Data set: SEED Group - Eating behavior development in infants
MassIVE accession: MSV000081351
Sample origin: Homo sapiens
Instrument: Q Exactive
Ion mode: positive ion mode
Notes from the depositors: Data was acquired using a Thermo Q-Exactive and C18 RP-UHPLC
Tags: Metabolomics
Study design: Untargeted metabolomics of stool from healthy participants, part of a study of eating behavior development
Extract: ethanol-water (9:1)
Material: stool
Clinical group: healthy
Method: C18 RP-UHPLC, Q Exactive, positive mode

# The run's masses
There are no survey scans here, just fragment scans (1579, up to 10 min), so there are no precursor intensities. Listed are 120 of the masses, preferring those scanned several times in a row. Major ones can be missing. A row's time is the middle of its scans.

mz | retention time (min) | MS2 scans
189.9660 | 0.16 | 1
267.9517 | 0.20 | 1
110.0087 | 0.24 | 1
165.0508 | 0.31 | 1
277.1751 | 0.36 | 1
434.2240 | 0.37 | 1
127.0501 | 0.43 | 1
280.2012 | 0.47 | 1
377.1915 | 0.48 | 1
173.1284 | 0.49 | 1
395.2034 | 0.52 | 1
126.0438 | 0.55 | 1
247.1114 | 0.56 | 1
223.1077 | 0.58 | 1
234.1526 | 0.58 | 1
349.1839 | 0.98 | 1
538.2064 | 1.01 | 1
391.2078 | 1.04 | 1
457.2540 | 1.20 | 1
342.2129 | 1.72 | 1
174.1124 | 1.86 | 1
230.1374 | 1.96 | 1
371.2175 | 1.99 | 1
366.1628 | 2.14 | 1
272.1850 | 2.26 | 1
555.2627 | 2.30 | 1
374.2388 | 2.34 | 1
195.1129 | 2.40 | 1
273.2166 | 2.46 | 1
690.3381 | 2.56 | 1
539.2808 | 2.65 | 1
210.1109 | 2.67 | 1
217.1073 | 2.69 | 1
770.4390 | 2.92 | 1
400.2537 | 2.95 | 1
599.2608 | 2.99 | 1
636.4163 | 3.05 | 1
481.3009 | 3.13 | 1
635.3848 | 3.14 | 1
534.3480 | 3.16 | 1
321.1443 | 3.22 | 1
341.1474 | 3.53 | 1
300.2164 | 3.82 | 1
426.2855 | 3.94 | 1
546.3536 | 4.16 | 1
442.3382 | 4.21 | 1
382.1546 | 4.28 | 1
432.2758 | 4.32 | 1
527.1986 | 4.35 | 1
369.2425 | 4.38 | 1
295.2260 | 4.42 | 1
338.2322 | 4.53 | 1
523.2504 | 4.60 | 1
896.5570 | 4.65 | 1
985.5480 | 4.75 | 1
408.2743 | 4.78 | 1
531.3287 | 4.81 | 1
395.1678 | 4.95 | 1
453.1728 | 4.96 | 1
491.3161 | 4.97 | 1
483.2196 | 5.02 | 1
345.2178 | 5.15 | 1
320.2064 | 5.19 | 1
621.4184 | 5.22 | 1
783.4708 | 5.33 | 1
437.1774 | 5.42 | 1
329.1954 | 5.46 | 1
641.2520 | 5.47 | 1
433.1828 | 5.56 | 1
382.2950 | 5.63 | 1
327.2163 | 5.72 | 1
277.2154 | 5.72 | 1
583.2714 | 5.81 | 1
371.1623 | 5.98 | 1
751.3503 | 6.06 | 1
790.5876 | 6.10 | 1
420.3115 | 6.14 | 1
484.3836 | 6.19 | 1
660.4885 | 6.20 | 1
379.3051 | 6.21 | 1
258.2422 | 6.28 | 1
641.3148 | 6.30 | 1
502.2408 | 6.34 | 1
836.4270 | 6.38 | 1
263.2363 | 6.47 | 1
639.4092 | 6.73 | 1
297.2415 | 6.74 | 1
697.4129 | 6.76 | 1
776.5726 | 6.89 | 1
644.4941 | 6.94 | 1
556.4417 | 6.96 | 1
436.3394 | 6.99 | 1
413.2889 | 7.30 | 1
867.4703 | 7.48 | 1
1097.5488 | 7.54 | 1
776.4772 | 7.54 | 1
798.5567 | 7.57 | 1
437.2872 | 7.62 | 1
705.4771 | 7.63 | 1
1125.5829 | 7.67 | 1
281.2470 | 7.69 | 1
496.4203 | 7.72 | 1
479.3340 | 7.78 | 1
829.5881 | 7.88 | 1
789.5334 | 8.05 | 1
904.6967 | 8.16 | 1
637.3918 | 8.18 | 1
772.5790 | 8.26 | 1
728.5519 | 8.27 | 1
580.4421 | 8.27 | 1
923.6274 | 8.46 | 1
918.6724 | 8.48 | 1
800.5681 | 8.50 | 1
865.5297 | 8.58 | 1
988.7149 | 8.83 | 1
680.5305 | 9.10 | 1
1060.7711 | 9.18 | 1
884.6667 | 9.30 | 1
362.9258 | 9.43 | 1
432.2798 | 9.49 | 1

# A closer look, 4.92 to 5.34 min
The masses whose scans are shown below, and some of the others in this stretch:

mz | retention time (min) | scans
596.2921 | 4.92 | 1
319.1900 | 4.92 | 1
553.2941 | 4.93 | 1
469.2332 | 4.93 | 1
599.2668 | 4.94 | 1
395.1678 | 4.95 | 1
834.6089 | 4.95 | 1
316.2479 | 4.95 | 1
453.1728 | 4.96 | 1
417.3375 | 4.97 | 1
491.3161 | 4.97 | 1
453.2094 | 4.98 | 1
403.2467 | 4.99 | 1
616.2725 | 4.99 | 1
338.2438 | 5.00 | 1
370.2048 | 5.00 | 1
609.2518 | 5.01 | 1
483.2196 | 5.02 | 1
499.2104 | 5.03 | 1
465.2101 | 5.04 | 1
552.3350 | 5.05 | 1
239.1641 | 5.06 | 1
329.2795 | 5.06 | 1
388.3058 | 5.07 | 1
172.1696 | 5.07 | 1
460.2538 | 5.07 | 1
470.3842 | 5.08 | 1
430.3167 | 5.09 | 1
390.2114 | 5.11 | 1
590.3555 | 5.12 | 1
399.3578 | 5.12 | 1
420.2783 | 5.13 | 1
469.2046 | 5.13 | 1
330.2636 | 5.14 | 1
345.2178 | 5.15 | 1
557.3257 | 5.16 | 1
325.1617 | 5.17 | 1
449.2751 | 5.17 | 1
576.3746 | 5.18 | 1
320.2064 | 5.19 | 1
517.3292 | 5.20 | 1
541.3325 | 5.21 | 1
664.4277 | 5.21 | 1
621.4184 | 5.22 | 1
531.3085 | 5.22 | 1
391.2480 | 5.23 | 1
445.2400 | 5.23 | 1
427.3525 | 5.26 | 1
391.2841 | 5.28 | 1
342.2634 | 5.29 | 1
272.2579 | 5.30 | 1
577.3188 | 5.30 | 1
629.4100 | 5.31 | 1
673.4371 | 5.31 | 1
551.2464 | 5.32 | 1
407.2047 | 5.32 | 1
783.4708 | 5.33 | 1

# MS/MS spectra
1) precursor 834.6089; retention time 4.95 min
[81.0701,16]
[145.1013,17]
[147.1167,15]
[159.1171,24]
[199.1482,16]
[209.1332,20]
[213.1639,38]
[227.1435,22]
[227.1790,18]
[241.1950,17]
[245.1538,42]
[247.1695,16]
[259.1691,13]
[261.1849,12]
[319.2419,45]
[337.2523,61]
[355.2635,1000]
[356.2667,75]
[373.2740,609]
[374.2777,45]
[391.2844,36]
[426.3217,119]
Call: Ion formula C48H84NO10+; adduct and structure open. Estimated probability 0.95.
Annotated peaks: 426.3217 C24H44NO5+; 373.2740 C24H37O3+; 355.2635 C24H35O2+; 337.2523 C24H33O+; 319.2419 C24H31+; 245.1538 C16H21O2+

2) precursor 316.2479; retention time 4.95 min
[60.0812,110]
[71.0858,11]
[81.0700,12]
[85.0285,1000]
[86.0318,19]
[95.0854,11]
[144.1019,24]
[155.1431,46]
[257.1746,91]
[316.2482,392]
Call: Lipid CAR 10:0 (C17H33NO4, [M+H]+), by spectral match. Compound class: acylcarnitine.
Annotated peaks: 316.2482 precursor; 257.1746 C14H25O4+; 155.1431 C10H19O+; 144.1019 C7H14NO2+; 95.0854 C7H11+; 85.0285 C4H5O2+; 81.0700 C6H9+; 71.0858 C5H11+; 60.0812 C3H10N+

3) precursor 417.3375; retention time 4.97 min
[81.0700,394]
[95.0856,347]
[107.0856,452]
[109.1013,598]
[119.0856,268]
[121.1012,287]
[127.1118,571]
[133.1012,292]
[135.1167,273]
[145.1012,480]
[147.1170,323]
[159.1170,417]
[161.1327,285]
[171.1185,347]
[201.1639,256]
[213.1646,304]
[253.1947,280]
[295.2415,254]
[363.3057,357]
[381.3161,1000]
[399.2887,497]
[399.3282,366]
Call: Ion formula C27H45O3+; adduct and structure open. Estimated probability 1.00. Likely class: Steroids and steroid derivatives.
Annotated peaks: 381.3161 C27H41O+; 363.3057 C27H39+; 213.1646 C16H21+; 201.1639 C15H21+; 161.1327 C12H17+; 159.1170 C12H15+; 147.1170 C11H15+; 145.1012 C11H13+; 135.1167 C10H15+; 127.1118 C8H15O+; 121.1012 C9H13+; 119.0856 C9H11+; 109.1013 C8H13+; 107.0856 C8H11+; 95.0856 C7H11+; 81.0700 C6H9+

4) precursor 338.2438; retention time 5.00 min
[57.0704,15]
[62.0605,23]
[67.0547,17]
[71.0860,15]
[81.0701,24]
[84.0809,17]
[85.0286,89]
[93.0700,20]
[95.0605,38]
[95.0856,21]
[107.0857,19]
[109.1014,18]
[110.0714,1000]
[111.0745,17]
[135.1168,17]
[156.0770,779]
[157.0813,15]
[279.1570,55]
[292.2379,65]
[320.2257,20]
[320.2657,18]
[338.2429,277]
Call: [M+H]+ of C18H31N3O3; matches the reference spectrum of CCCCCCCCCCCC(=O)NC(Cc1c[nH]cn1)C(=O)O. Could also be His-C12:0.
Annotated peaks: 338.2429 precursor; 292.2379 C17H30N3O+; 156.0770 C6H10N3O2+; 110.0714 C5H8N3+; 109.1014 C8H13+; 95.0856 C7H11+; 95.0605 C5H7N2+; 81.0701 C6H9+; 71.0860 C5H11+; 67.0547 C5H7+; 57.0704 C4H9+

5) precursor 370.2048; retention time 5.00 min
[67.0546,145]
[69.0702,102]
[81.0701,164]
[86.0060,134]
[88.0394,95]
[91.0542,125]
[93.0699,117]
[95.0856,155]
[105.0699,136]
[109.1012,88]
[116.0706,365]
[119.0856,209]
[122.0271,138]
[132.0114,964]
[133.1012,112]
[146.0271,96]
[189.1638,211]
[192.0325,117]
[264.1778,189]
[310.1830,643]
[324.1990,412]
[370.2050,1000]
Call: C19H32NO4S+; most likely C19H31NO4S as [M+H]+. No structure assigned. Estimated probability 0.88. Likely class: Carboxylic acids and derivatives.
Annotated peaks: 370.2050 precursor; 324.1990 C18H30NO2S+; 310.1830 C17H28NO2S+; 264.1778 C16H26NS+; 192.0325 C6H10NO4S+; 189.1638 C14H21+; 146.0271 C5H8NO2S+; 132.0114 C4H6NO2S+; 122.0271 C3H8NO2S+; 119.0856 C9H11+; 116.0706 C5H10NO2+; 109.1012 C8H13+; 105.0699 C8H9+; 95.0856 C7H11+; 93.0699 C7H9+; 91.0542 C7H7+; 88.0394 C3H6NO2+; 86.0060 C3H4NS+; 81.0701 C6H9+; 69.0702 C5H9+; 67.0546 C5H7+

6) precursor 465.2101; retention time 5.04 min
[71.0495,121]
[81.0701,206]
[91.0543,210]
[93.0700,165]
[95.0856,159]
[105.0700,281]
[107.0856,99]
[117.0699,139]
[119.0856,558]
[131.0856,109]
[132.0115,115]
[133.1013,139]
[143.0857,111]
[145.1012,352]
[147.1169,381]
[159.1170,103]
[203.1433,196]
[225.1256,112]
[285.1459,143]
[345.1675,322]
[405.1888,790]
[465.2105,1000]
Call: C22H34NaO9+; most likely C22H34O9 as [M+Na]+. No structure assigned. Estimated probability 0.98.
Annotated peaks: 465.2105 precursor; 405.1888 C20H30NaO7+; 345.1675 C18H26NaO5+; 285.1459 C16H22NaO3+; 225.1256 C14H18NaO+; 203.1433 C14H19O+; 159.1170 C12H15+; 147.1169 C11H15+; 145.1012 C11H13+; 143.0857 C11H11+; 131.0856 C10H11+; 119.0856 C9H11+; 117.0699 C9H9+; 107.0856 C8H11+; 105.0700 C8H9+; 95.0856 C7H11+; 93.0700 C7H9+; 91.0543 C7H7+; 81.0701 C6H9+; 71.0495 C4H7O+

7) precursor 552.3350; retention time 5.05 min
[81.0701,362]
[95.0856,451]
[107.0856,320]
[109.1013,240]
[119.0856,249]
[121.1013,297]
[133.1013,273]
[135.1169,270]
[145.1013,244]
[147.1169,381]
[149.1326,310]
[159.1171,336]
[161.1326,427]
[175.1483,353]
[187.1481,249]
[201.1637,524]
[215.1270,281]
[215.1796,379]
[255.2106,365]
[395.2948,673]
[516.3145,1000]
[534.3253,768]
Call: Ion formula C30H50NO6S+; adduct and structure open. Estimated probability 0.94. Likely class: Steroids and steroid derivatives.
Annotated peaks: 534.3253 C30H48NO5S+; 516.3145 C30H46NO4S+; 395.2948 C27H39O2+; 255.2106 C19H27+; 215.1796 C16H23+; 215.1270 C11H19O4+; 201.1637 C15H21+; 187.1481 C14H19+; 175.1483 C13H19+; 161.1326 C12H17+; 159.1171 C12H15+; 149.1326 C11H17+; 147.1169 C11H15+; 145.1013 C11H13+; 135.1169 C10H15+; 121.1013 C9H13+; 119.0856 C9H11+; 109.1013 C8H13+; 107.0856 C8H11+; 95.0856 C7H11+; 81.0701 C6H9+

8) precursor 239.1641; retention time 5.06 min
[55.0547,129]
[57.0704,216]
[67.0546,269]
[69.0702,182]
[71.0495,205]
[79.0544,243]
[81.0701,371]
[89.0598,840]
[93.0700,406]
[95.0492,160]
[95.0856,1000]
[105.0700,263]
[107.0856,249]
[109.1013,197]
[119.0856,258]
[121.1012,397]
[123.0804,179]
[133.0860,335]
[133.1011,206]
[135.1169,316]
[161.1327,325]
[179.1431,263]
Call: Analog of FA 18:3;O; mass difference -56.0626, -C4H8. 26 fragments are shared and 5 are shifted. So [M+H]+ of C14H22O3. The scaffold is a hypothesis.
Annotated peaks: 179.1431 C12H19O+; 161.1327 C12H17+; 135.1169 C10H15+; 123.0804 C8H11O+; 121.1012 C9H13+; 119.0856 C9H11+; 109.1013 C8H13+; 107.0856 C8H11+; 105.0700 C8H9+; 95.0856 C7H11+; 95.0492 C6H7O+; 93.0700 C7H9+; 81.0701 C6H9+; 79.0544 C6H7+; 71.0495 C4H7O+; 69.0702 C5H9+; 67.0546 C5H7+; 57.0704 C4H9+; 55.0547 C4H7+

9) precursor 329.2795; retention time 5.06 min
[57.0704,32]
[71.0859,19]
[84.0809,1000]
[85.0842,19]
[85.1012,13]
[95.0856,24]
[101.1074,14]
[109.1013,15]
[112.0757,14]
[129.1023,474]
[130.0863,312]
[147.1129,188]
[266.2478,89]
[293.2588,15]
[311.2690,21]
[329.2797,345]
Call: Neutral formula C18H36N2O3 ([M+H]+); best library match Lys-C12:0, SMILES C(CN)CCC(NC(=O)CCCCCCCCCCC)C(=O)O. The spectrum does not place double bonds or branches. (Organic acids and derivatives / Carboxylic acids and derivatives).
Annotated peaks: 329.2797 precursor; 311.2690 C18H35N2O2+; 293.2588 C18H33N2O+; 266.2478 C17H32NO+; 147.1129 C6H15N2O2+; 130.0863 C6H12NO2+; 129.1023 C6H13N2O+; 112.0757 C6H10NO+; 109.1013 C8H13+; 101.1074 C5H13N2+; 95.0856 C7H11+; 85.1012 C6H13+; 84.0809 C5H10N+; 71.0859 C5H11+; 57.0704 C4H9+

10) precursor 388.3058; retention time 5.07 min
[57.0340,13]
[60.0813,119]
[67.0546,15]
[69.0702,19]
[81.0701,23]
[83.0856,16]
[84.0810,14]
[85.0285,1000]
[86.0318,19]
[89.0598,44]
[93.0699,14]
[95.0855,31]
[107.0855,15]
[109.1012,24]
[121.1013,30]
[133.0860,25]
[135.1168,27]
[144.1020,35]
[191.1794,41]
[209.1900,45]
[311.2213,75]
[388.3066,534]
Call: Level 3: CAR 14:0;O | C21H41NO5 | [M+H]+.
Annotated peaks: 388.3066 precursor; 311.2213 C18H31O4+; 209.1900 C14H25O+; 191.1794 C14H23+; 85.0285 C4H5O2+; 60.0813 C3H10N+

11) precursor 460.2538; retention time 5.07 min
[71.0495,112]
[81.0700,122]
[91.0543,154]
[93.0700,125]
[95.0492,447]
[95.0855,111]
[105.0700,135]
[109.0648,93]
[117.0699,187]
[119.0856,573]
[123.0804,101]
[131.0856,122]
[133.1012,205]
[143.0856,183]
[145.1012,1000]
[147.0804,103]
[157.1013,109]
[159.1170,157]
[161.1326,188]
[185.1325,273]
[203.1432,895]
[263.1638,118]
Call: Elutes with scan 6, and together they fit one molecule, C22H34O9, as [M+Na]+ there and [M+NH4]+ here. So this ion is probably C22H38NO9+.
Annotated peaks: 263.1638 C16H23O3+; 203.1432 C14H19O+; 185.1325 C14H17+; 161.1326 C12H17+; 159.1170 C12H15+; 157.1013 C12H13+; 147.0804 C10H11O+; 145.1012 C11H13+; 143.0856 C11H11+; 131.0856 C10H11+; 123.0804 C8H11O+; 119.0856 C9H11+; 117.0699 C9H9+; 109.0648 C7H9O+; 105.0700 C8H9+; 95.0855 C7H11+; 95.0492 C6H7O+; 93.0700 C7H9+; 91.0543 C7H7+; 81.0700 C6H9+; 71.0495 C4H7O+

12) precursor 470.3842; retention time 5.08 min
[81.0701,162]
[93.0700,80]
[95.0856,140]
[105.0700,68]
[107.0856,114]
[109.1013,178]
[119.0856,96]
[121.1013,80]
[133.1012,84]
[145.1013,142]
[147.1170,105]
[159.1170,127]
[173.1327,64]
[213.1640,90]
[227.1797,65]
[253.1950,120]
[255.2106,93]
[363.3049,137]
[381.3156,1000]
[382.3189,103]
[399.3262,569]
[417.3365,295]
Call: C27H52NO5+; most likely C27H48O5 as [M+NH4]+. No structure assigned. Estimated probability 0.99. Likely class: Steroids and steroid derivatives.
Candidates for C27H48O5 [M+NH4]+, with the chance of each: 14% 5beta-Bufol, CC(CCCC(C)(O)CO)C1CCC2C3C(O)CC4CC(O)CCC4(C)C3CC(O)C12C; 8% 5b-Cholestane-3a,7a,12a,24,25-pentol, CC(CCC(O)C(C)(C)O)C1CCC2C3C(O)CC4CC(O)CCC4(C)C3CC(O)C12C; 5% 5b-Cholestane-3a,7a,12a,23R,25-pentol, CC(CC(O)CC(C)(C)O)C1CCC2C3C(O)CC4CC(O)CCC4(C)C3CC(O)C12C; 4% 5beta-cholestane-3alpha,7alpha,12alpha,24,26-pentol, CC(CO)C(O)CCC(C)C1CCC2C3C(O)CC4CC(O)CCC4(C)C3CC(O)C12C; 69% not listed
Annotated peaks: 417.3365 C27H45O3+; 399.3262 C27H43O2+; 381.3156 C27H41O+; 255.2106 C19H27+; 253.1950 C19H25+; 227.1797 C17H23+; 213.1640 C16H21+; 173.1327 C13H17+; 159.1170 C12H15+; 147.1170 C11H15+; 145.1013 C11H13+; 121.1013 C9H13+; 119.0856 C9H11+; 109.1013 C8H13+; 107.0856 C8H11+; 105.0700 C8H9+; 95.0856 C7H11+; 93.0700 C7H9+; 81.0701 C6H9+

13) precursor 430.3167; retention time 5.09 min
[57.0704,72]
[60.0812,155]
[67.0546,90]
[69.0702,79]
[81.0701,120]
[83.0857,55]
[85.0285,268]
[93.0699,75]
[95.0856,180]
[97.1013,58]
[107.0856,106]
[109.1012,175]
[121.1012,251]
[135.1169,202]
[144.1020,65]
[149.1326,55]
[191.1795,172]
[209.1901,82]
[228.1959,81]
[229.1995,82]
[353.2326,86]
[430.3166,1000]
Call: acylcarnitine; CAR 16:1;O2; C23H43NO6; [M+H]+.
Annotated peaks: 430.3166 precursor; 353.2326 C20H33O5+; 228.1959 C13H26NO2+; 209.1901 C14H25O+; 191.1795 C14H23+; 149.1326 C11H17+; 144.1020 C7H14NO2+; 135.1169 C10H15+; 121.1012 C9H13+; 109.1012 C8H13+; 107.0856 C8H11+; 97.1013 C7H13+; 95.0856 C7H11+; 93.0699 C7H9+; 85.0285 C4H5O2+; 83.0857 C6H11+; 81.0701 C6H9+; 69.0702 C5H9+; 67.0546 C5H7+; 60.0812 C3H10N+; 57.0704 C4H9+

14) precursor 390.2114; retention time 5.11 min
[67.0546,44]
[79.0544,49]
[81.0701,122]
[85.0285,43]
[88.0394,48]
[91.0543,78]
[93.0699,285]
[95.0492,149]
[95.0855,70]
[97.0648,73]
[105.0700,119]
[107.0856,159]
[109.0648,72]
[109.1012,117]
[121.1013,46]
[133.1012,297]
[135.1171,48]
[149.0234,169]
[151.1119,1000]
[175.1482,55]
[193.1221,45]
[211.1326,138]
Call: C18H32NO8+; most likely C18H28O8 as [M+NH4]+. No structure assigned. Estimated probability 0.97. Likely class: Carboxylic acids and derivatives.
Annotated peaks: 211.1326 C12H19O3+; 193.1221 C12H17O2+; 175.1482 C13H19+; 151.1119 C10H15O+; 149.0234 C8H5O3+; 135.1171 C10H15+; 121.1013 C9H13+; 109.1012 C8H13+; 109.0648 C7H9O+; 107.0856 C8H11+; 105.0700 C8H9+; 97.0648 C6H9O+; 95.0855 C7H11+; 95.0492 C6H7O+; 93.0699 C7H9+; 91.0543 C7H7+; 85.0285 C4H5O2+; 81.0701 C6H9+; 79.0544 C6H7+; 67.0546 C5H7+

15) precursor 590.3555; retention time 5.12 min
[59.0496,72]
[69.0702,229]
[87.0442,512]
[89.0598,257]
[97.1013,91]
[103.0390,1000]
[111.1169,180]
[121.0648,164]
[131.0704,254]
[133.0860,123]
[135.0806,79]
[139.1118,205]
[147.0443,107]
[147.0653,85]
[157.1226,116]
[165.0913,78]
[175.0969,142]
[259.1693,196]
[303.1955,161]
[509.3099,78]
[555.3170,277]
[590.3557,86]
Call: C29H52NO11+; most likely C29H48O11 as [M+NH4]+. No structure assigned. Estimated probability 0.95.
Annotated peaks: 590.3557 precursor; 555.3170 C29H47O10+; 509.3099 C28H45O8+; 303.1955 C19H27O3+; 259.1693 C17H23O2+; 175.0969 C8H15O4+; 165.0913 C10H13O2+; 157.1226 C9H17O2+; 147.0653 C6H11O4+; 147.0443 C9H7O2+; 139.1118 C9H15O+; 135.0806 C9H11O+; 131.0704 C6H11O3+; 121.0648 C8H9O+; 111.1169 C8H15+; 103.0390 C4H7O3+; 97.1013 C7H13+; 89.0598 C4H9O2+; 87.0442 C4H7O2+; 69.0702 C5H9+; 59.0496 C3H7O+

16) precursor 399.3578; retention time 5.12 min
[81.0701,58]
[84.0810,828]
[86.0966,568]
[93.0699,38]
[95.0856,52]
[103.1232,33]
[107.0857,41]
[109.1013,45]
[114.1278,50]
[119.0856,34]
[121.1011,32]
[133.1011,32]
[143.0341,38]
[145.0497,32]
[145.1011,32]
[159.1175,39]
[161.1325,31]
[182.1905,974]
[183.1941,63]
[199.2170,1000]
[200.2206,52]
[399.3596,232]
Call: C23H47N2O3+ fits the precursor's mass; [M+H]+ of C23H46N2O3. Structure not assigned.
Annotated peaks: 399.3596 precursor; 199.2170 C12H27N2+; 182.1905 C12H24N+; 114.1278 C7H16N+; 109.1013 C8H13+; 107.0857 C8H11+; 95.0856 C7H11+; 86.0966 C5H12N+; 84.0810 C5H10N+; 81.0701 C6H9+

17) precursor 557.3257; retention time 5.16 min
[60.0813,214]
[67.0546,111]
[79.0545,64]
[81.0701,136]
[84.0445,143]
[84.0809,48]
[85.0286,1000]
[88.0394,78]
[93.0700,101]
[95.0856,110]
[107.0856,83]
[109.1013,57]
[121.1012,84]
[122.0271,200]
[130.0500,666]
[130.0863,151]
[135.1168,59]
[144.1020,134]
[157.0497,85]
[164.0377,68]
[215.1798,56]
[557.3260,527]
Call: Small ions: 144.1020 C7H14NO2+, 135.1168 C10H15+, 130.0863 C6H12NO2+, 130.0500 C5H8NO3+, 121.1012 C9H13+, 109.1013 C8H13+, 107.0856 C8H11+, 95.0856 C7H11+, 93.0700 C7H9+, 88.0394 C3H6NO2+, 85.0286 C4H5O2+, 84.0445 C4H6NO+, 81.0701 C6H9+, 79.0545 C6H7+, 67.0546 C5H7+, 60.0813 C3H10N+. Ranked ion formulas (unconfirmed): C28H49N2O7S+ 0.23. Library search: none.

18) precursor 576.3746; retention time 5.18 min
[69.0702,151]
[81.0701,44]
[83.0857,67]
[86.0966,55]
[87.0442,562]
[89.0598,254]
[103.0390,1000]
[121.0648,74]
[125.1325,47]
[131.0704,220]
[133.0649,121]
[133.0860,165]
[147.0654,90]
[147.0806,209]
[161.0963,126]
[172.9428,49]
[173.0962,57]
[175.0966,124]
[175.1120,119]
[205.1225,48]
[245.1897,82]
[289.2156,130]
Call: C29H54NO10+; most likely C29H50O10 as [M+NH4]+. No structure assigned. Estimated probability 0.93.
Annotated peaks: 289.2156 C19H29O2+; 245.1897 C17H25O+; 205.1225 C13H17O2+; 175.1120 C12H15O+; 175.0966 C8H15O4+; 173.0962 C12H13O+; 161.0963 C11H13O+; 147.0806 C10H11O+; 147.0654 C6H11O4+; 133.0649 C9H9O+; 131.0704 C6H11O3+; 125.1325 C9H17+; 121.0648 C8H9O+; 103.0390 C4H7O3+; 89.0598 C4H9O2+; 87.0442 C4H7O2+; 83.0857 C6H11+; 81.0701 C6H9+; 69.0702 C5H9+

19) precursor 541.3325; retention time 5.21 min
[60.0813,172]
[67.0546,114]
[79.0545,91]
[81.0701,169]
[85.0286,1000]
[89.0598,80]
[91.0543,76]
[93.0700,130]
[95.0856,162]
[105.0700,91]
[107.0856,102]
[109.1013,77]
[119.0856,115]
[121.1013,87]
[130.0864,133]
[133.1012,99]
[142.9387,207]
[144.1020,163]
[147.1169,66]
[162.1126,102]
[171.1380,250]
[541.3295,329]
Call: Small ions: 171.1380 C10H19O2+, 162.1126 C7H16NO3+, 147.1169 C11H15+, 144.1020 C7H14NO2+, 130.0864 C6H12NO2+, 121.1013 C9H13+, 119.0856 C9H11+, 109.1013 C8H13+, 107.0856 C8H11+, 105.0700 C8H9+, 95.0856 C7H11+, 93.0700 C7H9+, 91.0543 C7H7+, 89.0598 C4H9O2+, 85.0286 C4H5O2+, 81.0701 C6H9+, 79.0545 C6H7+, 67.0546 C5H7+, 60.0813 C3H10N+. Ranked ion formulas (unconfirmed): C24H49N2O11+ 0.37. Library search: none.

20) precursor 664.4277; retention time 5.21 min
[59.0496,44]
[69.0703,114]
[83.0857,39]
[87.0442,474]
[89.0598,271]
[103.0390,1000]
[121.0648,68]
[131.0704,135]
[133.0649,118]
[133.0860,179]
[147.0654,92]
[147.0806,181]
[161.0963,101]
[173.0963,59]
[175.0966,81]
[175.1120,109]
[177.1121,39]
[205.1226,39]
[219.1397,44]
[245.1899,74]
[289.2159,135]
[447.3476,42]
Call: C33H62NO12+; most likely C33H58O12 as [M+NH4]+. No structure assigned. Estimated probability 0.92. Likely class: Benzene and substituted derivatives.
Annotated peaks: 289.2159 C19H29O2+; 245.1899 C17H25O+; 175.1120 C12H15O+; 175.0966 C8H15O4+; 173.0963 C12H13O+; 161.0963 C11H13O+; 147.0806 C10H11O+; 147.0654 C6H11O4+; 133.0649 C9H9O+; 131.0704 C6H11O3+; 121.0648 C8H9O+; 103.0390 C4H7O3+; 89.0598 C4H9O2+; 87.0442 C4H7O2+; 69.0703 C5H9+; 59.0496 C3H7O+

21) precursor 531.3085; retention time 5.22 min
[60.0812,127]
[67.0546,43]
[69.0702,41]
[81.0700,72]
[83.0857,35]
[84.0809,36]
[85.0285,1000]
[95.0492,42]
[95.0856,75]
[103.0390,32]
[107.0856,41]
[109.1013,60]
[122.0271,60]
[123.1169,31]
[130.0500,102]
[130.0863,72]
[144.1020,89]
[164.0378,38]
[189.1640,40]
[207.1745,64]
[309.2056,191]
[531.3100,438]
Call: Small ions: 144.1020 C7H14NO2+, 130.0863 C6H12NO2+, 130.0500 C5H8NO3+, 109.1013 C8H13+, 95.0856 C7H11+, 85.0285 C4H5O2+, 81.0700 C6H9+, 60.0812 C3H10N+. Ranked ion formulas (unconfirmed): C26H47N2O7S+ 0.25. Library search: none.

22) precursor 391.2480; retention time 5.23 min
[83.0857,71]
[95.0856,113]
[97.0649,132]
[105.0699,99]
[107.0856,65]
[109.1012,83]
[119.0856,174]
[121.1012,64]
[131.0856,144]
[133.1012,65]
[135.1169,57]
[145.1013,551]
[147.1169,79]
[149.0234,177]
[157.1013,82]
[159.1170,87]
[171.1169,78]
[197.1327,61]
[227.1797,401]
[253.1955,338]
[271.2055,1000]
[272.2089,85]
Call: C23H35O5+; most likely C23H34O5 as [M+H]+. No structure assigned. Estimated probability 0.94. Likely class: Steroids and steroid derivatives.
Annotated peaks: 271.2055 C19H27O+; 253.1955 C19H25+; 227.1797 C17H23+; 197.1327 C15H17+; 171.1169 C13H15+; 159.1170 C12H15+; 157.1013 C12H13+; 149.0234 C8H5O3+; 147.1169 C11H15+; 145.1013 C11H13+; 135.1169 C10H15+; 131.0856 C10H11+; 121.1012 C9H13+; 119.0856 C9H11+; 109.1012 C8H13+; 107.0856 C8H11+; 105.0699 C8H9+; 97.0649 C6H9O+; 95.0856 C7H11+; 83.0857 C6H11+

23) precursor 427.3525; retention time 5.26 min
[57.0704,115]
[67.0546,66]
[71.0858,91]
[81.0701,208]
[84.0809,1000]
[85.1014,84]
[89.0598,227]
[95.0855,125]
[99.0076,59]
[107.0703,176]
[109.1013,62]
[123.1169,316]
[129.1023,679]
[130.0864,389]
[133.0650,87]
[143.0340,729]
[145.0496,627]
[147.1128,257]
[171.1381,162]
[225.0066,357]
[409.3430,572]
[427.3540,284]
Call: C24H47N2O4+; most likely C24H46N2O4 as [M+H]+. No structure assigned. Estimated probability 0.96.
Annotated peaks: 427.3540 precursor; 409.3430 C24H45N2O3+; 171.1381 C10H19O2+; 147.1128 C6H15N2O2+; 145.0496 C6H9O4+; 143.0340 C6H7O4+; 133.0650 C9H9O+; 130.0864 C6H12NO2+; 129.1023 C6H13N2O+; 123.1169 C9H15+; 109.1013 C8H13+; 107.0703 C4H11O3+; 99.0076 C4H3O3+; 95.0855 C7H11+; 85.1014 C6H13+; 84.0809 C5H10N+; 81.0701 C6H9+; 71.0858 C5H11+; 67.0546 C5H7+; 57.0704 C4H9+

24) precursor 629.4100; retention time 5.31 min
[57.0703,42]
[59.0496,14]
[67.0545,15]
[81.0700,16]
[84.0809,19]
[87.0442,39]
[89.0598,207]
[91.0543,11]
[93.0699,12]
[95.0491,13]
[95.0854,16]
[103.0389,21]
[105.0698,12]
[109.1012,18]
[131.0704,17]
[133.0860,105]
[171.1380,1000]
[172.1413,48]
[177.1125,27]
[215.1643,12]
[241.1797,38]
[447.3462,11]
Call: Ion formula C30H61O13+; adduct and structure open. Estimated probability 0.95. Likely class: Fatty Acyls.
Annotated peaks: 171.1380 C10H19O2+; 89.0598 C4H9O2+; 57.0703 C4H9+

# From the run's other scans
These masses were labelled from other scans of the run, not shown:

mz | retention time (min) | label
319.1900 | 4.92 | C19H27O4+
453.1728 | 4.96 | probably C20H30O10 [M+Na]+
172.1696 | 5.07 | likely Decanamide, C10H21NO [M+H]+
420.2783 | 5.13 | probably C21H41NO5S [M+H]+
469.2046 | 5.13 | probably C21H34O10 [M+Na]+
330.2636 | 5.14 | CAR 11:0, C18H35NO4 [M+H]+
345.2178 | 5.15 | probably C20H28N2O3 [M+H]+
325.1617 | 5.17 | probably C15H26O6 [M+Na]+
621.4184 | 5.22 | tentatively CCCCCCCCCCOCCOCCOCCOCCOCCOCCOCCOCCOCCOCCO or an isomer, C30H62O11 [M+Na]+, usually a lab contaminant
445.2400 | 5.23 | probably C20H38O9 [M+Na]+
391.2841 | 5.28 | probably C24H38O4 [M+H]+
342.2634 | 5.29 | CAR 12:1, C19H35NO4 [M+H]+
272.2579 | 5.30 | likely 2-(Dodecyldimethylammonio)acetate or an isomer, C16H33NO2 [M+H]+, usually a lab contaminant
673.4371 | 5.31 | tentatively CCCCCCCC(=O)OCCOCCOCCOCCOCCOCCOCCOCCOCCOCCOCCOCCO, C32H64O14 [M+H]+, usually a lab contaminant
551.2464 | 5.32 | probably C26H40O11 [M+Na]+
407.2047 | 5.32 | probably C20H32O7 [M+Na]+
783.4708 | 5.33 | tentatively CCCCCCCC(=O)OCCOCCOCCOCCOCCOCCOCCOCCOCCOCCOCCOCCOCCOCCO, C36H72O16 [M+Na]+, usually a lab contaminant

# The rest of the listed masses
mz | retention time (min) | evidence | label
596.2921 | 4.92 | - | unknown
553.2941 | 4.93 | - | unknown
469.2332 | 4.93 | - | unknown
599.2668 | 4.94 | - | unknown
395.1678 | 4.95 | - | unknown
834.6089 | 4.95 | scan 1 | C48H84NO10+
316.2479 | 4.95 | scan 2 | putatively CAR 10:0, C17H33NO4 [M+H]+
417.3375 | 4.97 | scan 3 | C27H45O3+
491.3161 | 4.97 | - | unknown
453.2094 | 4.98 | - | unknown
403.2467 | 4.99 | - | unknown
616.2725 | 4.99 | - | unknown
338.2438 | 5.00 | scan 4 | putatively CCCCCCCCCCCC(=O)NC(Cc1c[nH]cn1)C(=O)O or an isomer, C18H31N3O3 [M+H]+
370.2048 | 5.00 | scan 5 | probably C19H31NO4S [M+H]+
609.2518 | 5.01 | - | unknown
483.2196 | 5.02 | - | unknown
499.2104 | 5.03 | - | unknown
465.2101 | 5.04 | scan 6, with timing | probably [M+Na]+ of the molecule that gives 460.2538 (C22H34O9)
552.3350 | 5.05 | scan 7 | C30H50NO6S+
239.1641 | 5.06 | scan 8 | probably C14H22O3 [M+H]+
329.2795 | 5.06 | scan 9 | putatively Lys-C12:0 or an isomer, C18H36N2O3 [M+H]+
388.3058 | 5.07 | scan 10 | CAR 14:0;O, C21H41NO5 [M+H]+
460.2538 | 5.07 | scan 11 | probably C22H34O9 [M+NH4]+
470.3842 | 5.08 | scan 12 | probably C27H48O5 [M+NH4]+
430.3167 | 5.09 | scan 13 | CAR 16:1;O2, C23H43NO6 [M+H]+
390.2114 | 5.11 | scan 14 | probably C18H28O8 [M+NH4]+
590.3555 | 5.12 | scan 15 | probably C29H48O11 [M+NH4]+
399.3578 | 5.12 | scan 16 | probably C23H46N2O3 [M+H]+
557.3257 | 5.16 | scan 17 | unknown
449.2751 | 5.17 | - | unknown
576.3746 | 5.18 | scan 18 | probably C29H50O10 [M+NH4]+
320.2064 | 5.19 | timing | probably [M+NH4]+ of the molecule that gives 325.1617 (C15H26O6)
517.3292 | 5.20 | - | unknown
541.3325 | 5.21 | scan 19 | unknown
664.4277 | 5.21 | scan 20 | probably C33H58O12 [M+NH4]+
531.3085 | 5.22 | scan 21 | unknown
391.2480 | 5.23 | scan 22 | probably C23H34O5 [M+H]+
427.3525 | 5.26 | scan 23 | probably C24H46N2O4 [M+H]+
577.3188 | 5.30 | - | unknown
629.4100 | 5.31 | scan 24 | C30H61O13+

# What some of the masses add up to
- At 5.07 min, 2 masses probably come from one molecule, C22H34O9: 460.2538 [M+NH4]+ and 465.2101 [M+Na]+.
- At 5.17 min, 2 masses probably come from one molecule, C15H26O6: 325.1617 [M+Na]+ and 320.2064 [M+NH4]+.